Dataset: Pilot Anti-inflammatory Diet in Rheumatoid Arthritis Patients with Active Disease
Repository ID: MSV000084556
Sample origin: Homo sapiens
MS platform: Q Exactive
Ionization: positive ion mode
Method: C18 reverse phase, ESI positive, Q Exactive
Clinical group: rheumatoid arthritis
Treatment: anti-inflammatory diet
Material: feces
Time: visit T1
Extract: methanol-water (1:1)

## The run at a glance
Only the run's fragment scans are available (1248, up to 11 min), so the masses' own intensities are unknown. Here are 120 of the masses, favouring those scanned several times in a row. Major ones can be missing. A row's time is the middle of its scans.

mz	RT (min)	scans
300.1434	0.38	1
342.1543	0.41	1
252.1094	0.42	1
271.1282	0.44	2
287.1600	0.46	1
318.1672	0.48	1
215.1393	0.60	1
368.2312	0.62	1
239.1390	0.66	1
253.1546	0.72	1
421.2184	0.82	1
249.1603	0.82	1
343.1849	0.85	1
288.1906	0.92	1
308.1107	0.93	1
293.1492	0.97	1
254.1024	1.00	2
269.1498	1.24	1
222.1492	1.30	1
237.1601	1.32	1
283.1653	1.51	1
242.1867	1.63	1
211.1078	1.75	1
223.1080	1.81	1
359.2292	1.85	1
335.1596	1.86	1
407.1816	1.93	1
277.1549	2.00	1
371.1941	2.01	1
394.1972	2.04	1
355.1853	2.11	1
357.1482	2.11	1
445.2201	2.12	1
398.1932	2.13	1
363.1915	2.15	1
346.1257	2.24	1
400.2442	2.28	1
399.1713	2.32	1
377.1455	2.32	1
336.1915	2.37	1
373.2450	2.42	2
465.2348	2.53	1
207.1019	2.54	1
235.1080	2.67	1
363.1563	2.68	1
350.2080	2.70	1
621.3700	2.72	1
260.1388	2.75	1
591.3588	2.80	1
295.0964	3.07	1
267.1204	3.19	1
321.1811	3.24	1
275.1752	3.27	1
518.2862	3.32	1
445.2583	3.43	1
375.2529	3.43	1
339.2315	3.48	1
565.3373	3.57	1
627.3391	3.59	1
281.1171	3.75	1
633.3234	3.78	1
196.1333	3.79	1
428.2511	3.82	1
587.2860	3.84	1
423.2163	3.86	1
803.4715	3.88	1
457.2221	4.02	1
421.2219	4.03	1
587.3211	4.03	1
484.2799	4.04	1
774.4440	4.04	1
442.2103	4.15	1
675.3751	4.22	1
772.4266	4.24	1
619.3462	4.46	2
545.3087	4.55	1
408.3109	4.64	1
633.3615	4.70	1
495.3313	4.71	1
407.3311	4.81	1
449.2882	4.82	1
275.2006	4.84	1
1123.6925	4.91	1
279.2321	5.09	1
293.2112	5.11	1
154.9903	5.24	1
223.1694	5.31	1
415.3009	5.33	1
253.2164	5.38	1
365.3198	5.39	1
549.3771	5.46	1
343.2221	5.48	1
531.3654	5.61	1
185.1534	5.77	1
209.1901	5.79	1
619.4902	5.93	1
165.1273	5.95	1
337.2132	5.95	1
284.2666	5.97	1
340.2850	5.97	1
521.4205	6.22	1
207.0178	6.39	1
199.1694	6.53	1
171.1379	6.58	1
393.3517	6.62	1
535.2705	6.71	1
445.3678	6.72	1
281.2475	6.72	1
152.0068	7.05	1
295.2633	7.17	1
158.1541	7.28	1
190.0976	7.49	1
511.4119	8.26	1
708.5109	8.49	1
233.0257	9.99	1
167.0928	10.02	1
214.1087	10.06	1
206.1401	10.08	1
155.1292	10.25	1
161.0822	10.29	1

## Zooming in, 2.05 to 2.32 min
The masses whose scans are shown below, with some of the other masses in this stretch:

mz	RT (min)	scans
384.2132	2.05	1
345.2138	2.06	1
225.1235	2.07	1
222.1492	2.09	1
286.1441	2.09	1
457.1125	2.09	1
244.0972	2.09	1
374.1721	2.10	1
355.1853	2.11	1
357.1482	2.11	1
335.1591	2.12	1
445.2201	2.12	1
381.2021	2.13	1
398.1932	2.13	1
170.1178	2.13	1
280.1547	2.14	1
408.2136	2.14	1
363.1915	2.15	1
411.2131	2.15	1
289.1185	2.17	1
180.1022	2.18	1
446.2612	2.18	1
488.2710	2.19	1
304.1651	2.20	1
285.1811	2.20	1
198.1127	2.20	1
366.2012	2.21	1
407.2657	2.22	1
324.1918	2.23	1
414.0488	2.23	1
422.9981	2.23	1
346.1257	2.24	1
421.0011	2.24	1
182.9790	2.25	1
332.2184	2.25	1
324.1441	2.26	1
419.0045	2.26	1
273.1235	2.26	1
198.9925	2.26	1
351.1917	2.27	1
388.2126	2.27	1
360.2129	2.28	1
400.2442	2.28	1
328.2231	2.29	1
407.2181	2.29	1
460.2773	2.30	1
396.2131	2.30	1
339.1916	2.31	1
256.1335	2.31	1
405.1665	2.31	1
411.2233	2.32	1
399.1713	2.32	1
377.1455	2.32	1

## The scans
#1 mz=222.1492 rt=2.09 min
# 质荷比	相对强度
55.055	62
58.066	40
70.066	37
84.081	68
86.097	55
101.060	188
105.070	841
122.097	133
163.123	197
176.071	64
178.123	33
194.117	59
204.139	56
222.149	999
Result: Ion formula C13H20NO2+; adduct and structure open.
Annotated peaks: m/z 55.055 C4H7+ | m/z 58.066 C3H8N+ | m/z 70.066 C4H8N+ | m/z 84.081 C5H10N+ | m/z 86.097 C5H12N+ | m/z 101.060 C5H9O2+ | m/z 105.070 C8H9+ | m/z 122.097 C8H12N+ | m/z 204.139 C13H18NO+ | m/z 222.149 C13H20NO2+ precursor

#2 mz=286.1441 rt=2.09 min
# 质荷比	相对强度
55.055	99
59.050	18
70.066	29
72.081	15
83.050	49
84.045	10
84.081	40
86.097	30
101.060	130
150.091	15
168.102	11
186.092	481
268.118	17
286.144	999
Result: Ion formula C17H20NO3+; adduct and structure open.
Annotated peaks: m/z 55.055 C4H7+ | m/z 70.066 C4H8N+ | m/z 83.050 C5H7O+ | m/z 84.081 C5H10N+ | m/z 86.097 C5H12N+ | m/z 101.060 C5H9O2+ | m/z 186.092 C12H12NO+ | m/z 286.144 C17H20NO3+ precursor

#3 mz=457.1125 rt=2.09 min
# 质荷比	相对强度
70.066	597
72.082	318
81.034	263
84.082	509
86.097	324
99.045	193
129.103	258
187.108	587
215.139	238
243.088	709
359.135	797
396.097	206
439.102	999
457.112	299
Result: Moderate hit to flavin mononucleotide, Cc1cc2nc3c(=O)[nH]c(=O)nc-3n(CC(O)C(O)C(O)COP(=O)(O)O)c2cc1C; C17H21N4O9P as [M+H]+. The formula is firmer than the structure.
Annotated peaks: m/z 70.066 C4H8N+ | m/z 72.082 C4H10N+ | m/z 81.034 C5H5O+ | m/z 84.082 C5H10N+ | m/z 99.045 C5H7O2+ | m/z 359.135 C17H19N4O5+ | m/z 396.097 C16H19N3O7P+ | m/z 439.102 C17H20N4O8P+ | m/z 457.112 C17H22N4O9P+ precursor

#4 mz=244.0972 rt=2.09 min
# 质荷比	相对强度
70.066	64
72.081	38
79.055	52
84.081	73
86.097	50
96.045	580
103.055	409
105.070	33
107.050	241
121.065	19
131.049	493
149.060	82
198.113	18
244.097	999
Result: Ion formula C14H14NO3+; adduct and structure open.
Annotated peaks: m/z 70.066 C4H8N+ | m/z 79.055 C6H7+ | m/z 96.045 C5H6NO+ | m/z 103.055 C8H7+ | m/z 105.070 C8H9+ | m/z 107.050 C7H7O+ | m/z 131.049 C9H7O+ | m/z 149.060 C9H9O2+ | m/z 244.097 C14H14NO3+ precursor

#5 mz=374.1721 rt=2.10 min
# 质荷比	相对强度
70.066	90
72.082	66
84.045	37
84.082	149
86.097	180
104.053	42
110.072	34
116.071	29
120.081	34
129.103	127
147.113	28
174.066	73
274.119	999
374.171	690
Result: By mass alone: 129.103 C6H13N2O+, 86.097 C5H12N+, 84.082 C5H10N+, 72.082 C4H10N+, 70.066 C4H8N+. Candidate ion formulas, none certain: C19H24N3O5+, score 0.10. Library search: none.

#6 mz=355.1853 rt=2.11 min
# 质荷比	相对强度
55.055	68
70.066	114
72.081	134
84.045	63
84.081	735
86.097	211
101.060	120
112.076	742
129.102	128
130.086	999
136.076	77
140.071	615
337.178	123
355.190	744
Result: Candidate ion formulas, none certain: C17H27N2O6+, score 0.79. If right, neutral C17H26N2O6, [M+H]+. If C17H27N2O6+: fragments: 337.178 C17H25N2O5+, 140.071 C7H10NO2+, 136.076 C8H10NO+, 130.086 C6H12NO2+, 129.102 C6H13N2O+, 112.076 C6H10NO+, 101.060 C5H9O2+, 86.097 C5H12N+, 84.081 C5H10N+, 84.045 C4H6NO+, 72.081 C4H10N+, 70.066 C4H8N+, 55.055 C4H7+. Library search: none.

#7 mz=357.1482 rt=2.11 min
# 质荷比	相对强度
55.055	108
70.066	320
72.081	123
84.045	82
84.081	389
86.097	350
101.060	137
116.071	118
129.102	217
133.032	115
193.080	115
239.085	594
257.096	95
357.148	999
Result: By mass alone: 129.102 C6H13N2O+, 116.071 C5H10NO2+, 101.060 C5H9O2+, 86.097 C5H12N+, 84.081 C5H10N+, 84.045 C4H6NO+, 72.081 C4H10N+. Candidate ion formulas, none certain: C16H25N2O5S+, score 0.45. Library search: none.

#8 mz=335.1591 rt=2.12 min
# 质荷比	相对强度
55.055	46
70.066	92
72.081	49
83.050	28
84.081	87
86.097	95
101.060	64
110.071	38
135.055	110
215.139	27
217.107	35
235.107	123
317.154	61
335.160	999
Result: By mass alone: 110.071 C5H8N3+, 101.060 C5H9O2+, 86.097 C5H12N+, 84.081 C5H10N+, 83.050 C5H7O+, 72.081 C4H10N+, 70.066 C4H8N+. No confident formula. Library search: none.

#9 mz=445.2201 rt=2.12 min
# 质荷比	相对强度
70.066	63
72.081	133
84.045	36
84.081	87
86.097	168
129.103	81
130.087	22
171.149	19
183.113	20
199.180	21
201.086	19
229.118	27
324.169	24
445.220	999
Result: By mass alone: 130.087 C6H12NO2+, 129.103 C6H13N2O+, 86.097 C5H12N+, 84.081 C5H10N+, 84.045 C4H6NO+, 72.081 C4H10N+, 70.066 C4H8N+. Candidate ion formulas, none certain: C21H29N6O5+, score 0.11. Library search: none.

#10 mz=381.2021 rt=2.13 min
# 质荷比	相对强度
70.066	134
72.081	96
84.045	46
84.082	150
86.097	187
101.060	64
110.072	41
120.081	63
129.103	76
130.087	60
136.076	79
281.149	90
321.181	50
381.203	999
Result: Neutral losses: C2H4O2 to 321.181. Candidate ion formulas, none certain: C19H29N2O6+, score 0.50. If C19H29N2O6+: assigned product ions: 321.181 C17H25N2O4+, 136.076 C8H10NO+, 130.087 C6H12NO2+, 129.103 C6H13N2O+, 120.081 C8H10N+, 101.060 C5H9O2+, 86.097 C5H12N+, 84.082 C5H10N+, 84.045 C4H6NO+, 72.081 C4H10N+, 70.066 C4H8N+. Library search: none.

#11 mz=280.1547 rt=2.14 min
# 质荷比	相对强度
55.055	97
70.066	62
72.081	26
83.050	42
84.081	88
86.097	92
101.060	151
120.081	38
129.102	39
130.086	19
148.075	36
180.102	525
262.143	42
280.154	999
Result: Ion formula C15H22NO4+; adduct and structure open.
Annotated peaks: m/z 55.055 C4H7+ | m/z 70.066 C4H8N+ | m/z 72.081 C4H10N+ | m/z 83.050 C5H7O+ | m/z 84.081 C5H10N+ | m/z 86.097 C5H12N+ | m/z 101.060 C5H9O2+ | m/z 120.081 C8H10N+ | m/z 148.075 C9H10NO+ | m/z 180.102 C10H14NO2+ | m/z 280.154 C15H22NO4+ precursor

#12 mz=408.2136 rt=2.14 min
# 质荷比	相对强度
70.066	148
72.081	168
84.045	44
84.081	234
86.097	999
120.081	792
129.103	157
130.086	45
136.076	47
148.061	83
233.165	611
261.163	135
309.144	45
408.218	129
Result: Ion C20H30N3O6+, likely [M+H]+ of C20H29N3O6; structure open.
Annotated peaks: m/z 70.066 C4H8N+ | m/z 72.081 C4H10N+ | m/z 84.045 C4H6NO+ | m/z 84.081 C5H10N+ | m/z 86.097 C5H12N+ | m/z 120.081 C8H10N+ | m/z 129.103 C6H13N2O+ | m/z 130.086 C6H12NO2+ | m/z 136.076 C8H10NO+ | m/z 148.061 C5H10NO4+ | m/z 233.165 C14H21N2O+ | m/z 309.144 C15H21N2O5+ | m/z 408.218 C20H30N3O6+ precursor
Candidates for C20H29N3O6 [M+H]+, with the chance of each: Leu-Phe-Glu, CC(C)CC(N)C(=O)NC(Cc1ccccc1)C(=O)NC(CCC(=O)O)C(=O)O: 0.28 | Ile-Phe-Glu, CCC(C)C(N)C(=O)NC(Cc1ccccc1)C(=O)NC(CCC(=O)O)C(=O)O: 0.17 | something else: 0.55

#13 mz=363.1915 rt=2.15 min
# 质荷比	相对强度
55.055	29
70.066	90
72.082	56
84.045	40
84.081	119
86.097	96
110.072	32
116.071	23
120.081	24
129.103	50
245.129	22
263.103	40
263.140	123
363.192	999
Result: Ion C19H27N2O5+, likely [M+H]+ of C19H26N2O5; structure open. A better scan would help confirm this.
Annotated peaks: m/z 55.055 C4H7+ | m/z 70.066 C4H8N+ | m/z 72.082 C4H10N+ | m/z 84.045 C4H6NO+ | m/z 84.081 C5H10N+ | m/z 86.097 C5H12N+ | m/z 116.071 C5H10NO2+ | m/z 120.081 C8H10N+ | m/z 129.103 C6H13N2O+ | m/z 245.129 C14H17N2O2+ | m/z 263.103 C13H15N2O4+ | m/z 263.140 C14H19N2O3+ | m/z 363.192 C19H27N2O5+ precursor

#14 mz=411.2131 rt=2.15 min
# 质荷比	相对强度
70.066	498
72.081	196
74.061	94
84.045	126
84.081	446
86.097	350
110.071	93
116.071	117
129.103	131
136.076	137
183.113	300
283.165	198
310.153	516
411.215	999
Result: By mass alone: 136.076 C8H10NO+, 129.103 C6H13N2O+, 116.071 C5H10NO2+, 110.071 C5H8N3+, 86.097 C5H12N+, 84.081 C5H10N+, 84.045 C4H6NO+, 74.061 C3H8NO+, 72.081 C4H10N+, 70.066 C4H8N+. No confident formula. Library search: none.

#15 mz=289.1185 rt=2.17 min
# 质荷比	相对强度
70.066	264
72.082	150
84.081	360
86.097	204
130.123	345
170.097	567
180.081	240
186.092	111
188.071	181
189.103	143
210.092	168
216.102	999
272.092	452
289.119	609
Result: Ion C15H17N2O4+, likely [M+H]+ of C15H16N2O4; structure open.
Annotated peaks: m/z 70.066 C4H8N+ | m/z 72.082 C4H10N+ | m/z 84.081 C5H10N+ | m/z 86.097 C5H12N+ | m/z 170.097 C12H12N+ | m/z 180.081 C13H10N+ | m/z 186.092 C12H12NO+ | m/z 188.071 C11H10NO2+ | m/z 189.103 C11H13N2O+ | m/z 210.092 C14H12NO+ | m/z 216.102 C13H14NO2+ | m/z 272.092 C15H14NO4+ | m/z 289.119 C15H17N2O4+ precursor
Candidates for C15H16N2O4 [M+H]+, with the chance of each: O=C(O)CCC1NC(C(=O)O)Cc2c1[nH]c1ccccc21: 0.27 | something else: 0.73

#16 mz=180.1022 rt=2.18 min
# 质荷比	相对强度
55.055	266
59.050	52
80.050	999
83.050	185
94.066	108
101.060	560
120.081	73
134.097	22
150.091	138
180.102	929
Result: Ion formula C10H14NO2+; adduct and structure open.
Annotated peaks: m/z 55.055 C4H7+ | m/z 59.050 C3H7O+ | m/z 80.050 C5H6N+ | m/z 83.050 C5H7O+ | m/z 94.066 C6H8N+ | m/z 101.060 C5H9O2+ | m/z 120.081 C8H10N+ | m/z 150.091 C9H12NO+ | m/z 180.102 C10H14NO2+ precursor

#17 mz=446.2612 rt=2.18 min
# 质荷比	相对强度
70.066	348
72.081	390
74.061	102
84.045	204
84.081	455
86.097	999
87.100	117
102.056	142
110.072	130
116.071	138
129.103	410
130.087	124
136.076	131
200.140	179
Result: By mass alone: 136.076 C8H10NO+, 130.087 C6H12NO2+, 129.103 C6H13N2O+, 116.071 C5H10NO2+, 110.072 C5H8N3+, 102.056 C4H8NO2+, 86.097 C5H12N+, 84.081 C5H10N+, 84.045 C4H6NO+, 74.061 C3H8NO+, 72.081 C4H10N+, 70.066 C4H8N+. Candidate ion formulas, none certain: C19H36N5O7+, score 0.21. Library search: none.

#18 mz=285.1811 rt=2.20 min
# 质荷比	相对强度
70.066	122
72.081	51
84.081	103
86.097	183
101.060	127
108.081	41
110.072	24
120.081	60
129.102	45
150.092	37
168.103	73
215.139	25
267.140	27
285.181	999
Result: Tentative composition C14H25N2O4+.
Annotated peaks: m/z 70.066 C4H8N+ | m/z 72.081 C4H10N+ | m/z 84.081 C5H10N+ | m/z 86.097 C5H12N+ | m/z 101.060 C5H9O2+ | m/z 108.081 C7H10N+ | m/z 120.081 C8H10N+ | m/z 129.102 C6H13N2O+ | m/z 150.092 C9H12NO+ | m/z 168.103 C9H14NO2+ | m/z 215.139 C10H19N2O3+ | m/z 285.181 C14H25N2O4+ precursor

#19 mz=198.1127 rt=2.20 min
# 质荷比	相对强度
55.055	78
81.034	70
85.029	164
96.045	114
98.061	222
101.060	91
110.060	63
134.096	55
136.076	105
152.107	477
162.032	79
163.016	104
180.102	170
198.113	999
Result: Ion formula C10H16NO3+; adduct and structure open.
Annotated peaks: m/z 55.055 C4H7+ | m/z 81.034 C5H5O+ | m/z 85.029 C4H5O2+ | m/z 96.045 C5H6NO+ | m/z 98.061 C5H8NO+ | m/z 101.060 C5H9O2+ | m/z 110.060 C6H8NO+ | m/z 134.096 C9H12N+ | m/z 136.076 C8H10NO+ | m/z 152.107 C9H14NO+ | m/z 180.102 C10H14NO2+ | m/z 198.113 C10H16NO3+ precursor

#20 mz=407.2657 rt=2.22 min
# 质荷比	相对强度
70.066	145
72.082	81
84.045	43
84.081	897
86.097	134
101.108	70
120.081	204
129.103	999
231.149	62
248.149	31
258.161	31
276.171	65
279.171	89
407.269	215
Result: [M+H]+ of C21H34N4O4; a weak lead is Lys-Phe-Leu, CC(C)CC(NC(=O)C(Cc1ccccc1)NC(=O)C(N)CCCCN)C(=O)O or something close to it.
Annotated peaks: m/z 70.066 C4H8N+ | m/z 72.082 C4H10N+ | m/z 84.045 C4H6NO+ | m/z 84.081 C5H10N+ | m/z 86.097 C5H12N+ | m/z 101.108 C5H13N2+ | m/z 120.081 C8H10N+ | m/z 129.103 C6H13N2O+ | m/z 276.171 C15H22N3O2+ | m/z 279.171 C15H23N2O3+ | m/z 407.269 C21H35N4O4+ precursor
Candidates for C21H34N4O4 [M+H]+, with the chance of each: Lys-Phe-Leu, CC(C)CC(NC(=O)C(Cc1ccccc1)NC(=O)C(N)CCCCN)C(=O)O: 0.08 | Lys-Phe-Ile, CCC(C)C(NC(=O)C(Cc1ccccc1)NC(=O)C(N)CCCCN)C(=O)O: 0.05 | something else: 0.87

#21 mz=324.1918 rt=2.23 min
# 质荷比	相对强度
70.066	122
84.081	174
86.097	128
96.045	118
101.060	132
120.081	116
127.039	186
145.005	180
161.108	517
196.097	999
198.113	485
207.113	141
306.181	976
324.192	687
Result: Tentative composition C16H26N3O4+.
Annotated peaks: m/z 70.066 C4H8N+ | m/z 84.081 C5H10N+ | m/z 86.097 C5H12N+ | m/z 96.045 C5H6NO+ | m/z 101.060 C5H9O2+ | m/z 120.081 C8H10N+ | m/z 127.039 C6H7O3+ | m/z 161.108 C10H13N2+ | m/z 196.097 C10H14NO3+ | m/z 198.113 C10H16NO3+ | m/z 207.113 C11H15N2O2+ | m/z 306.181 C16H24N3O3+ | m/z 324.192 C16H26N3O4+ precursor

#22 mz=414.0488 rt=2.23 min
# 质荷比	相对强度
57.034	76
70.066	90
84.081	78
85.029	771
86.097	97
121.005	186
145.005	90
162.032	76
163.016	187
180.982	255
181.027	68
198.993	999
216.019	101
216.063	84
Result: Ion formula C12H23Cl3NO8+; adduct and structure open.
Annotated peaks: m/z 57.034 C3H5O+ | m/z 85.029 C4H5O2+ | m/z 121.005 C4H6ClO2+ | m/z 145.005 C6H6ClO2+ | m/z 162.032 C6H9ClNO2+ | m/z 163.016 C6H8ClO3+ | m/z 180.982 C6H7Cl2O2+ | m/z 181.027 C6H10ClO4+ | m/z 198.993 C6H9Cl2O3+ | m/z 216.019 C6H12Cl2NO3+ | m/z 216.063 C6H15ClNO5+

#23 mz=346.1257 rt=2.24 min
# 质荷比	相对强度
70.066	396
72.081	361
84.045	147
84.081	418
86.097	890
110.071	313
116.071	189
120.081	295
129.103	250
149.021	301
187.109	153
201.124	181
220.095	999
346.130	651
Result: By mass alone: 129.103 C6H13N2O+, 120.081 C8H10N+, 116.071 C5H10NO2+, 110.071 C5H8N3+, 86.097 C5H12N+, 84.081 C5H10N+, 84.045 C4H6NO+, 72.081 C4H10N+, 70.066 C4H8N+. Candidate ion formulas, none certain: C14H24N3O3S2+, score 0.39. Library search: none.

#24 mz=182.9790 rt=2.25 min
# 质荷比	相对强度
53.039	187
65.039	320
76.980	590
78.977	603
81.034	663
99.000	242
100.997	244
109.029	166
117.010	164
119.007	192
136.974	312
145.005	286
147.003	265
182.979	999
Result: Tentative composition C6H7Cl2O2+. The selected precursor is its M+2 isotope peak.

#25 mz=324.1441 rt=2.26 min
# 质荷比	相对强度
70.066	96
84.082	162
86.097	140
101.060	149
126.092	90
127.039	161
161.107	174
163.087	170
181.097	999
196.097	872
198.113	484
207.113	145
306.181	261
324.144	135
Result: By mass alone: 161.107 C10H13N2+, 127.039 C6H7O3+, 126.092 C7H12NO+, 101.060 C5H9O2+, 86.097 C5H12N+, 84.082 C5H10N+, 70.066 C4H8N+. No confident formula. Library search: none.

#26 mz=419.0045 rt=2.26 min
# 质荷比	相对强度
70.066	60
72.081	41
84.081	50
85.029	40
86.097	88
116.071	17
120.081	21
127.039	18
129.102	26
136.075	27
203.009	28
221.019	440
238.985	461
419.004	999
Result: By mass alone: 129.102 C6H13N2O+, 86.097 C5H12N+, 85.029 C4H5O2+, 84.081 C5H10N+, 72.081 C4H10N+, 70.066 C4H8N+. No confident formula. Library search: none.

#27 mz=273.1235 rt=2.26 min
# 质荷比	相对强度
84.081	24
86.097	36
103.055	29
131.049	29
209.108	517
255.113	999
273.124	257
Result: Ion C15H17N2O3+, likely [M+H]+ of C15H16N2O3; structure open.
Annotated peaks: m/z 209.108 C14H13N2+ | m/z 255.113 C15H15N2O2+ | m/z 273.124 C15H17N2O3+ precursor

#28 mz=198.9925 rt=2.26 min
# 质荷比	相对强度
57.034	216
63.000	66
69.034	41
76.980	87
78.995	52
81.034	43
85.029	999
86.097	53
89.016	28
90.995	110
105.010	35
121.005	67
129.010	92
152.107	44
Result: Tentative composition C6H9Cl2O3+. This ion alone may not settle the call.
Annotated peaks: m/z 57.034 C3H5O+ | m/z 63.000 C2H4Cl+ | m/z 69.034 C4H5O+ | m/z 76.980 C2H2ClO+ | m/z 78.995 C2H4ClO+ | m/z 81.034 C5H5O+ | m/z 85.029 C4H5O2+ | m/z 90.995 C3H4ClO+ | m/z 121.005 C4H6ClO2+ | m/z 129.010 C6H6ClO+

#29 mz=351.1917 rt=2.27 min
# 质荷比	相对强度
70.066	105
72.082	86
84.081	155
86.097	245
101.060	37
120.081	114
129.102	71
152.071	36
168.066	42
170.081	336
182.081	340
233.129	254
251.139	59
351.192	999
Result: Ion C18H27N2O5+, likely [M+H]+ of C18H26N2O5; structure open.
Annotated peaks: m/z 70.066 C4H8N+ | m/z 72.082 C4H10N+ | m/z 84.081 C5H10N+ | m/z 86.097 C5H12N+ | m/z 101.060 C5H9O2+ | m/z 120.081 C8H10N+ | m/z 129.102 C6H13N2O+ | m/z 152.071 C8H10NO2+ | m/z 168.066 C8H10NO3+ | m/z 170.081 C8H12NO3+ | m/z 182.081 C9H12NO3+ | m/z 233.129 C13H17N2O2+ | m/z 251.139 C13H19N2O3+ | m/z 351.192 C18H27N2O5+ precursor

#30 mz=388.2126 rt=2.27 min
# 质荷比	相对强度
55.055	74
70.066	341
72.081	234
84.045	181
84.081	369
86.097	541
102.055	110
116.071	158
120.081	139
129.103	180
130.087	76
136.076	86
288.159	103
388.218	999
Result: By mass alone: 136.076 C8H10NO+, 130.087 C6H12NO2+, 129.103 C6H13N2O+, 120.081 C8H10N+, 116.071 C5H10NO2+, 102.055 C4H8NO2+, 86.097 C5H12N+, 84.081 C5H10N+, 84.045 C4H6NO+, 72.081 C4H10N+. No confident formula. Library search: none.

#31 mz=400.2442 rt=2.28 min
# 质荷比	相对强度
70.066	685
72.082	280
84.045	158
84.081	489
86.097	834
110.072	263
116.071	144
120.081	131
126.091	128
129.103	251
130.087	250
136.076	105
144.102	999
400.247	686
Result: Tentative composition C19H34N3O6+.
Annotated peaks: m/z 70.066 C4H8N+ | m/z 72.082 C4H10N+ | m/z 84.045 C4H6NO+ | m/z 84.081 C5H10N+ | m/z 86.097 C5H12N+ | m/z 110.072 C5H8N3+ | m/z 116.071 C5H10NO2+ | m/z 120.081 C8H10N+ | m/z 126.091 C7H12NO+ | m/z 129.103 C6H13N2O+ | m/z 130.087 C6H12NO2+ | m/z 136.076 C8H10NO+ | m/z 144.102 C7H14NO2+ | m/z 400.247 C19H34N3O6+ precursor

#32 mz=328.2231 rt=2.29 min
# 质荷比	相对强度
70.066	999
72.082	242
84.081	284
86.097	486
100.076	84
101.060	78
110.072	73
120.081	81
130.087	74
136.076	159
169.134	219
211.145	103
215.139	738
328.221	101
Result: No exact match. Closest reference: diprotin A, CCC(C)C(N)C(=O)N1CCCC1C(=O)NC(C(=O)O)C(C)CC ([M+H]+ 342.2387), shifted by -14.0157 (-CH2). 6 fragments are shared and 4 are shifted. So [M+H]+ of C16H29N3O4. The link is tentative.
Annotated peaks: m/z 70.066 C4H8N+ | m/z 72.082 C4H10N+ | m/z 84.081 C5H10N+ | m/z 86.097 C5H12N+ | m/z 169.134 C9H17N2O+ | m/z 211.145 C11H19N2O2+ | m/z 215.139 C10H19N2O3+ | m/z 328.221 C16H30N3O4+ precursor

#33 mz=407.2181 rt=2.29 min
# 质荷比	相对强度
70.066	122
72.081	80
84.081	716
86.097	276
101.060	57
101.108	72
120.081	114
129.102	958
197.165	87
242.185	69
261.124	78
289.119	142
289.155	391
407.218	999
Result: By mass alone: 129.102 C6H13N2O+, 120.081 C8H10N+, 101.108 C5H13N2+, 101.060 C5H9O2+, 86.097 C5H12N+, 84.081 C5H10N+, 72.081 C4H10N+, 70.066 C4H8N+. Candidate ion formulas, none certain: C21H31N2O6+, score 0.43. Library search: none.

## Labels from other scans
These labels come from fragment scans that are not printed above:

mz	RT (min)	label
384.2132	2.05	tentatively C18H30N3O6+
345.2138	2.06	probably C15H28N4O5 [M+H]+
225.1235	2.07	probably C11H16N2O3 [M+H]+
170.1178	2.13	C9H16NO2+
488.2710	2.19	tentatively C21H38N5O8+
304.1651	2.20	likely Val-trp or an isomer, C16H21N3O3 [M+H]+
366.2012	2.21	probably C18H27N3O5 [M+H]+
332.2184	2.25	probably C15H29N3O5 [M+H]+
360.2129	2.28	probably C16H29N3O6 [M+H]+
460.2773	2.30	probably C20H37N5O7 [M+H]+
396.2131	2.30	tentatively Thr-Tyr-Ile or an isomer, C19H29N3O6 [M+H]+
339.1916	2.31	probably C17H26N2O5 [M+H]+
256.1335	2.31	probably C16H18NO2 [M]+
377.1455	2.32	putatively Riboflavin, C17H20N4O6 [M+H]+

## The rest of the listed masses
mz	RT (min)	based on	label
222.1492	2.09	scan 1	C13H20NO2+
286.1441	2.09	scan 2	C17H20NO3+
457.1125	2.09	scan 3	tentatively flavin mononucleotide or an isomer, C17H21N4O9P [M+H]+
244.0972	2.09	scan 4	C14H14NO3+
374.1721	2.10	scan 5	unassigned
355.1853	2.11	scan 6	unassigned
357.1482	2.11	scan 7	unassigned
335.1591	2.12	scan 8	unassigned
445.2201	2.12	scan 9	unassigned
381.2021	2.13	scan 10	unassigned
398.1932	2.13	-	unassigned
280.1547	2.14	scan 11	C15H22NO4+
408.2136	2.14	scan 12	probably C20H29N3O6 [M+H]+
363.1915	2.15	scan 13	probably C19H26N2O5 [M+H]+
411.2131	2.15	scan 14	unassigned
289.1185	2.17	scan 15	probably C15H16N2O4 [M+H]+
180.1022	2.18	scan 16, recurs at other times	C10H14NO2+ (perhaps background, or a peak's tail)
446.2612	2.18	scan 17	unassigned
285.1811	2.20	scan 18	tentatively C14H25N2O4+
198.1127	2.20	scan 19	C10H16NO3+
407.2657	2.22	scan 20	tentatively Lys-Phe-Leu or an isomer, C21H34N4O4 [M+H]+
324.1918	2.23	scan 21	tentatively C16H26N3O4+
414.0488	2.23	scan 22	C12H23Cl3NO8+
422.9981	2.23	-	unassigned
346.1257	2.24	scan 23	unassigned
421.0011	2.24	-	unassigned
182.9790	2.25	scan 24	perhaps an isotope peak of C6H7Cl2O2+
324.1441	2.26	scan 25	unassigned
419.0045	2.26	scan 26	unassigned
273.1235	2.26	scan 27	probably C15H16N2O3 [M+H]+
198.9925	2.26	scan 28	tentatively C6H9Cl2O3+
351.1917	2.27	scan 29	probably C18H26N2O5 [M+H]+
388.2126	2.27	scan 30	unassigned
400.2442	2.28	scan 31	tentatively C19H34N3O6+
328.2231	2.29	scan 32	probably C16H29N3O4 [M+H]+
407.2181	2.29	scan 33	unassigned
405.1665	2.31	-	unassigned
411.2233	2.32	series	probably a PEG-type polymer or detergent, in a series with steps of C2H4O
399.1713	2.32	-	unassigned